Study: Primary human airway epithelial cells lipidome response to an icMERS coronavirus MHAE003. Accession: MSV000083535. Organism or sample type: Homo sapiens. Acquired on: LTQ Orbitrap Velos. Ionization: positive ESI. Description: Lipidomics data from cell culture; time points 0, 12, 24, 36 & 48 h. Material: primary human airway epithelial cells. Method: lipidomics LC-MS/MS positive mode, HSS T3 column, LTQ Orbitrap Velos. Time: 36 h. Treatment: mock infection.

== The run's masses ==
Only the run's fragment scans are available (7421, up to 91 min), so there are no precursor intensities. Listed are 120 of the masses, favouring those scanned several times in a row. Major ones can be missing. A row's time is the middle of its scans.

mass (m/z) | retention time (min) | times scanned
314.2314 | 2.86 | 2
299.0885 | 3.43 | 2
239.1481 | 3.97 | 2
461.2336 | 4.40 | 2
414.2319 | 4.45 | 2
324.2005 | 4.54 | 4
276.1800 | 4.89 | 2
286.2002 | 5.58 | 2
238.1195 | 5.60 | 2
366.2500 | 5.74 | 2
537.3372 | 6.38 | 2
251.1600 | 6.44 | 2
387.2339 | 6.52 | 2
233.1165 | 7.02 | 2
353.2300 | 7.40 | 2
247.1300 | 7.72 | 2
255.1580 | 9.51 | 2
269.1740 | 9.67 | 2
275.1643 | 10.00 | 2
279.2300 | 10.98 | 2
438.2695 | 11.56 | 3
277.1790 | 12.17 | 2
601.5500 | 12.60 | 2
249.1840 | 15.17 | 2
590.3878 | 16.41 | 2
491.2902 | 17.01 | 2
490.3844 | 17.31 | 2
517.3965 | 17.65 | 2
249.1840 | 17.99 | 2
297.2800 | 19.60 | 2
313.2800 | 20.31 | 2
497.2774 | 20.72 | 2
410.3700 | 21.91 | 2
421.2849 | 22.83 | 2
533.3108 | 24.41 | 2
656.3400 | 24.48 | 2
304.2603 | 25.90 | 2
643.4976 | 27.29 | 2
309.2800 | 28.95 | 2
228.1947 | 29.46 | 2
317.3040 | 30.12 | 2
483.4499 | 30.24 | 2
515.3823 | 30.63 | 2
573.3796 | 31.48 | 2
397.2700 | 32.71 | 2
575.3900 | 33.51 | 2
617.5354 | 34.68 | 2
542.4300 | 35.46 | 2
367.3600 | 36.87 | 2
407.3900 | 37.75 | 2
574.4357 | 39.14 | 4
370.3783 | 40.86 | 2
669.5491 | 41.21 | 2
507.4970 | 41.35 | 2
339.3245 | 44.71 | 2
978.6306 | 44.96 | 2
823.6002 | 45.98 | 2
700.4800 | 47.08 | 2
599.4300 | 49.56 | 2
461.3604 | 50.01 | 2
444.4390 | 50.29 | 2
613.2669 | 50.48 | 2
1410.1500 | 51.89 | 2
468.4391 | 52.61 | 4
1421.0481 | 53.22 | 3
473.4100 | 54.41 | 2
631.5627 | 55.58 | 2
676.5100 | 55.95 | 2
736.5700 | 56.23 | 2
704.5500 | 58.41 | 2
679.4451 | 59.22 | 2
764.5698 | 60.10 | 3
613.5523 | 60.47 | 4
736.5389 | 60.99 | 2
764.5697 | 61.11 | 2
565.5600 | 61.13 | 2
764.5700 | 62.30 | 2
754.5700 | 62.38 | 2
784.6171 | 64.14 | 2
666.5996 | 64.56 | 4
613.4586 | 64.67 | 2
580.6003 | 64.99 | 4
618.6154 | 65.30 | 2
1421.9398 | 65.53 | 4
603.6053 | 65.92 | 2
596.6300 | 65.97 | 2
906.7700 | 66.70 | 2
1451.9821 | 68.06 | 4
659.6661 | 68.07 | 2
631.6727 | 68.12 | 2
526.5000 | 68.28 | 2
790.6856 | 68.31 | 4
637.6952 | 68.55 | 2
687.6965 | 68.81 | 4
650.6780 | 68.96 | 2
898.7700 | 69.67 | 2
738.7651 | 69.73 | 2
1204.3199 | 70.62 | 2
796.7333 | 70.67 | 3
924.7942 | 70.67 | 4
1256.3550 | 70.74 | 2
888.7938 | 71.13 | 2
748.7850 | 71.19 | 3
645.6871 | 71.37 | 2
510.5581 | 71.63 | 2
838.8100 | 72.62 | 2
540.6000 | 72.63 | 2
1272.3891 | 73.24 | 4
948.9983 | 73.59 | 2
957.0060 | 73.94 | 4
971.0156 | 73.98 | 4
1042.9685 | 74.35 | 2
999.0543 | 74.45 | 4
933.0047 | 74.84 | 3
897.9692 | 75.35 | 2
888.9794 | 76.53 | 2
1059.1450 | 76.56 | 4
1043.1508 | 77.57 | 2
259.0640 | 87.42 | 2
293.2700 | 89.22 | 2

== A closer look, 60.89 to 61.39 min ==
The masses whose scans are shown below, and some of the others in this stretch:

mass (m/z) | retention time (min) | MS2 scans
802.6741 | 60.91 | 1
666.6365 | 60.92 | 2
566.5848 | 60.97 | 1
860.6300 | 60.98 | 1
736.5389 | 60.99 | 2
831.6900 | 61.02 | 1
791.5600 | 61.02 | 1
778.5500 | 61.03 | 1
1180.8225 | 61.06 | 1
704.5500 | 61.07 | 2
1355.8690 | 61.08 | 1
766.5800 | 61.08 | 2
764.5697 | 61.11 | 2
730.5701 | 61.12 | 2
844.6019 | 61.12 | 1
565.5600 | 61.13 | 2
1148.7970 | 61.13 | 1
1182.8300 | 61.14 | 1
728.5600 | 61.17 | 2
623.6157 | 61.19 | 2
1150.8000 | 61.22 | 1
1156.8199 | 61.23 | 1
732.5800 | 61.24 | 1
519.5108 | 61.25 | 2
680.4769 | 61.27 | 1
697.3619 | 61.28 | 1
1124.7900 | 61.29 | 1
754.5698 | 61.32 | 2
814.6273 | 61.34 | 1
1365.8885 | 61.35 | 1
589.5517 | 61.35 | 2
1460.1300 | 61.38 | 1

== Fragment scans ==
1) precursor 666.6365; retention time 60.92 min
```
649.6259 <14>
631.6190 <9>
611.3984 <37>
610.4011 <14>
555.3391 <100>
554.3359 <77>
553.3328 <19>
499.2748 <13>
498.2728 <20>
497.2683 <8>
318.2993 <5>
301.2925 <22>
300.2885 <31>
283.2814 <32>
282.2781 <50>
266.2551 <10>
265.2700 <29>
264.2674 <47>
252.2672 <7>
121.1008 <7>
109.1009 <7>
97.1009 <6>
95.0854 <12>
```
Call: Composition C42H84NO4+; not identified further. Some main peaks are unassigned, so the spectrum may be mixed.

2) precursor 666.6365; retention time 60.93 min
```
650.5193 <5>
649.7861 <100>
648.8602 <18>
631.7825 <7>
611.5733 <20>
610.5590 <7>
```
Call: Composition C42H84NO4+; not identified further. A better scan would help confirm this. Some main peaks are unassigned, so the spectrum may be mixed.

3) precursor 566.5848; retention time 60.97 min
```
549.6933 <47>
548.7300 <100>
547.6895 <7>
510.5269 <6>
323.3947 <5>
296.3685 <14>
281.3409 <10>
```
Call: Ion formula probably C37H76NO2+.

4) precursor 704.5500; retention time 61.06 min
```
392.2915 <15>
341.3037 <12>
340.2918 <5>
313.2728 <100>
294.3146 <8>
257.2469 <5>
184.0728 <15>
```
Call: Ion formula probably C39H79NO7P+. A better scan would help confirm this. Estimated probability 0.62.
Annotated peaks:
  184.0728: C5H15NO4P+
  257.2469: C16H33O2+
  294.3146: C20H40N+
  313.2728: C19H37O3+
  341.3037: C21H41O3+
  392.2915: C20H43NO4P+

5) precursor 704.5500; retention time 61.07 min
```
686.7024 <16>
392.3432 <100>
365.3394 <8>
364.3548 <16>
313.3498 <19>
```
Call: Ion formula probably C39H79NO7P+. A better scan would help confirm this.

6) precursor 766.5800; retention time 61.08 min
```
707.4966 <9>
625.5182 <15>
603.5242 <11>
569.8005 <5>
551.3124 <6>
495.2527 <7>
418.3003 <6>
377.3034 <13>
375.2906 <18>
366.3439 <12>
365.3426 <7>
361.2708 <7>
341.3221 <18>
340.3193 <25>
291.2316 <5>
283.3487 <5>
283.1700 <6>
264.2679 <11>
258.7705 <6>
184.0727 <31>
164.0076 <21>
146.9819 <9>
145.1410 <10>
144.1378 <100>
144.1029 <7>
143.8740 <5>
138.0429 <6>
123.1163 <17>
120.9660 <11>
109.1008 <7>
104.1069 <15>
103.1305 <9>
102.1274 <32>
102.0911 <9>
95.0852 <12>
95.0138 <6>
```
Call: Low-mass fragments fit 123.1163 C9H15+, 109.1008 C8H13+, 104.1069 C5H14NO+, 102.1274 C6H16N+, 95.0852 C7H11+.

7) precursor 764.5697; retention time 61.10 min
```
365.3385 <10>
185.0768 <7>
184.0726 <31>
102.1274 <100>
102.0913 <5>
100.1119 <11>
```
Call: Low-mass fragments fit 102.1274 C6H16N+, 100.1119 C6H14N+.

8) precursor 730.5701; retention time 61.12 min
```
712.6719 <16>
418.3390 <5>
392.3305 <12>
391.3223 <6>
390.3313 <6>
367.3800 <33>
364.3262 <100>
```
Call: Ion formula probably C41H81NO7P+. Estimated probability 0.60.

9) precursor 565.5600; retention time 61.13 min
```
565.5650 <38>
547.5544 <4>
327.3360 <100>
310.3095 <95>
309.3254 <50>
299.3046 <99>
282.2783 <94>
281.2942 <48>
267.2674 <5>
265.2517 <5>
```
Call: [M+H]+ of C36H72N2O2; probably N-[2-(hexadecanoylamino)ethyl]octadecanamide, CCCCCCCCCCCCCCCCCC(=O)NCCNC(=O)CCCCCCCCCCCCCCC or a near isomer. Estimated probability 0.72.
Annotated peaks:
  265.2517: C18H33O+
  267.2674: C18H35O+
  281.2942: C18H37N2+
  282.2783: C18H36NO+
  299.3046: C18H39N2O+
  309.3254: C20H41N2+
  310.3095: C20H40NO+
  327.3360: C20H43N2O+
  547.5544: C36H71N2O+ (loss of H2O)
  565.5650: precursor

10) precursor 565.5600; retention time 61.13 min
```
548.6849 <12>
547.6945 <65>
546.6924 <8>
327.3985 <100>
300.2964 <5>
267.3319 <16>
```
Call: Composition C36H73N2O2+; not identified further. A better scan would help confirm this.

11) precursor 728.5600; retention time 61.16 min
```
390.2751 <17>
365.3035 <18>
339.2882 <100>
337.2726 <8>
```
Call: Ion formula probably C41H79NO7P+. Estimated probability 0.64. Class: Glycerophospholipids.
Annotated peaks:
  337.2726: C21H37O3+
  339.2882: C21H39O3+
  365.3035: C23H41O3+
  390.2751: C20H41NO4P+

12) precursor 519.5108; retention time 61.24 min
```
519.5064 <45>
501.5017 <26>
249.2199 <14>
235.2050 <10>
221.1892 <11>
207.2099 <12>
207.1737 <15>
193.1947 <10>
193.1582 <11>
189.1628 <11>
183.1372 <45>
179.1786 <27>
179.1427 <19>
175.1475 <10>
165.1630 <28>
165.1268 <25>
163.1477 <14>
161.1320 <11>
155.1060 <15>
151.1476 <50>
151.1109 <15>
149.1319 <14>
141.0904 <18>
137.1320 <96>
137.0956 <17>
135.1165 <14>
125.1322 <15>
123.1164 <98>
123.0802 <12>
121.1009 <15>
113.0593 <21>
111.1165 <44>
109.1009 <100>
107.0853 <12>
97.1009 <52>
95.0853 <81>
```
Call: Likely formula C35H66O2 ([M+H]+, ion C35H67O2+). Estimated probability 0.81.
Structure candidates for C35H66O2 [M+H]+, most likely first:
  CCCCCCCCCCCCCCCCCCCCCCCCCCCCCCC1=CC(C)OC1=O (in silico) 0.12
  not listed 0.88
Annotated peaks:
  95.0853: C7H11+
  97.1009: C7H13+
  107.0853: C8H11+
  109.1009: C8H13+
  111.1165: C8H15+
  113.0593: C6H9O2+
  121.1009: C9H13+
  123.0802: C8H11O+
  123.1164: C9H15+
  125.1322: C9H17+
  135.1165: C10H15+
  137.0956: C9H13O+
  137.1320: C10H17+
  141.0904: C8H13O2+
  149.1319: C11H17+
  151.1109: C10H15O+
  151.1476: C11H19+
  155.1060: C9H15O2+
  161.1320: C12H17+
  163.1477: C12H19+
  165.1268: C11H17O+
  165.1630: C12H21+
  175.1475: C13H19+
  179.1427: C12H19O+
  179.1786: C13H23+
  183.1372: C11H19O2+
  189.1628: C14H21+
  193.1582: C13H21O+
  193.1947: C14H25+
  207.1737: C14H23O+
  207.2099: C15H27+
  221.1892: C15H25O+
  235.2050: C16H27O+
  249.2199: C17H29O+
  501.5017: C35H65O+ (loss of H2O)
  519.5064: precursor

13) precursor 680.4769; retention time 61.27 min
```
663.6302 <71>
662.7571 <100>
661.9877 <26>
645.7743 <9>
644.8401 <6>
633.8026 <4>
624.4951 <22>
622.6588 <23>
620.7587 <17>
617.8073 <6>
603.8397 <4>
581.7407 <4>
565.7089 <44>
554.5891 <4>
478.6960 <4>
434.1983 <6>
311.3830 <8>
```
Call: Ion formula probably C42H67NO4P+. Another ion of the same compound would help confirm this. Some main peaks are unassigned, so the spectrum may be mixed.

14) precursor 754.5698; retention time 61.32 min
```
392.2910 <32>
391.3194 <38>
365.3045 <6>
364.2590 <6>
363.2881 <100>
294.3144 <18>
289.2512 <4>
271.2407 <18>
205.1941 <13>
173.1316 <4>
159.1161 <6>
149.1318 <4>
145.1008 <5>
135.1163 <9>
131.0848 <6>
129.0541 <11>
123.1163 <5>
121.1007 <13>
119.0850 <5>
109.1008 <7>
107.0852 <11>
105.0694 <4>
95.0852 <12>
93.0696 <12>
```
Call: Composition C43H81NO7P+; not identified further. Estimated probability 1.00. Class: Glycerophospholipids.
Annotated peaks:
  93.0696: C7H9+
  95.0852: C7H11+
  105.0694: C8H9+
  107.0852: C8H11+
  109.1008: C8H13+
  119.0850: C9H11+
  121.1007: C9H13+
  123.1163: C9H15+
  129.0541: C6H9O3+
  131.0848: C10H11+
  135.1163: C10H15+
  145.1008: C11H13+
  149.1318: C11H17+
  159.1161: C12H15+
  173.1316: C13H17+
  205.1941: C15H25+
  271.2407: C20H31+
  289.2512: C20H33O+
  294.3144: C20H40N+
  363.2881: C23H39O3+
  364.2590: C18H39NO4P+
  365.3045: C23H41O3+
  391.3194: C25H43O3+

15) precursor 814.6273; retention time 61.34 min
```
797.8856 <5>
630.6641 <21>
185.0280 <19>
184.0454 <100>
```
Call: Ion formula probably C46H89NO8P+.

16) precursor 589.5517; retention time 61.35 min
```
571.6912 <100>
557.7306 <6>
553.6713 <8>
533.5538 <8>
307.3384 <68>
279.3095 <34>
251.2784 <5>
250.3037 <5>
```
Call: Composition C39H73O3+; not identified further. A better scan would help confirm this.

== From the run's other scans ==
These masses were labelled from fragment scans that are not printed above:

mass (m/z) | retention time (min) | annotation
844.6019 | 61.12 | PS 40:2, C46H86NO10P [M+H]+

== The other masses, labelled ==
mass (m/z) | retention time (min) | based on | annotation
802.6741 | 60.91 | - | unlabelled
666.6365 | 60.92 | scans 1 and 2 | probably C42H84NO4+ (the spectrum may be mixed)
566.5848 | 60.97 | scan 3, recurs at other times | tentatively C37H76NO2+ (perhaps background, or a peak's tail)
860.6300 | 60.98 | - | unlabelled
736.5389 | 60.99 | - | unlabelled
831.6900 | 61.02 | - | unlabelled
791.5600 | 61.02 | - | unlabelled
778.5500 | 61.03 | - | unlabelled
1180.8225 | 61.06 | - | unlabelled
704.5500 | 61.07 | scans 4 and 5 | tentatively C39H79NO7P+
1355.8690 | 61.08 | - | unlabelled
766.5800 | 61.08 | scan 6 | unlabelled
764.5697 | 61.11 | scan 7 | unlabelled
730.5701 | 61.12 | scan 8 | tentatively C41H81NO7P+
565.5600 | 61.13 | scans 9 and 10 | likely N-[2-(hexadecanoylamino)ethyl]octadecanamide or an isomer, C36H72N2O2 [M+H]+, usually a lab contaminant
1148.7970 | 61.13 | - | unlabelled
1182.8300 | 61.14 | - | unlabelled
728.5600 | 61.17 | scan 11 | tentatively C41H79NO7P+
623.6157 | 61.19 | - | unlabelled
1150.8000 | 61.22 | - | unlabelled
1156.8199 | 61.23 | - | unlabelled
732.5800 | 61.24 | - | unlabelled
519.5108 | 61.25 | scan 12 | probably C35H66O2 [M+H]+
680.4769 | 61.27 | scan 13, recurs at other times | tentatively C42H67NO4P+ (the spectrum may be mixed) (perhaps background, or a peak's tail)
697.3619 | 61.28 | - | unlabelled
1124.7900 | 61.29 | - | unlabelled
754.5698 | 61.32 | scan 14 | C43H81NO7P+
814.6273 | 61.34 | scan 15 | tentatively C46H89NO8P+
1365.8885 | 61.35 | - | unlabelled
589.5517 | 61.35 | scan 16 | probably C39H73O3+
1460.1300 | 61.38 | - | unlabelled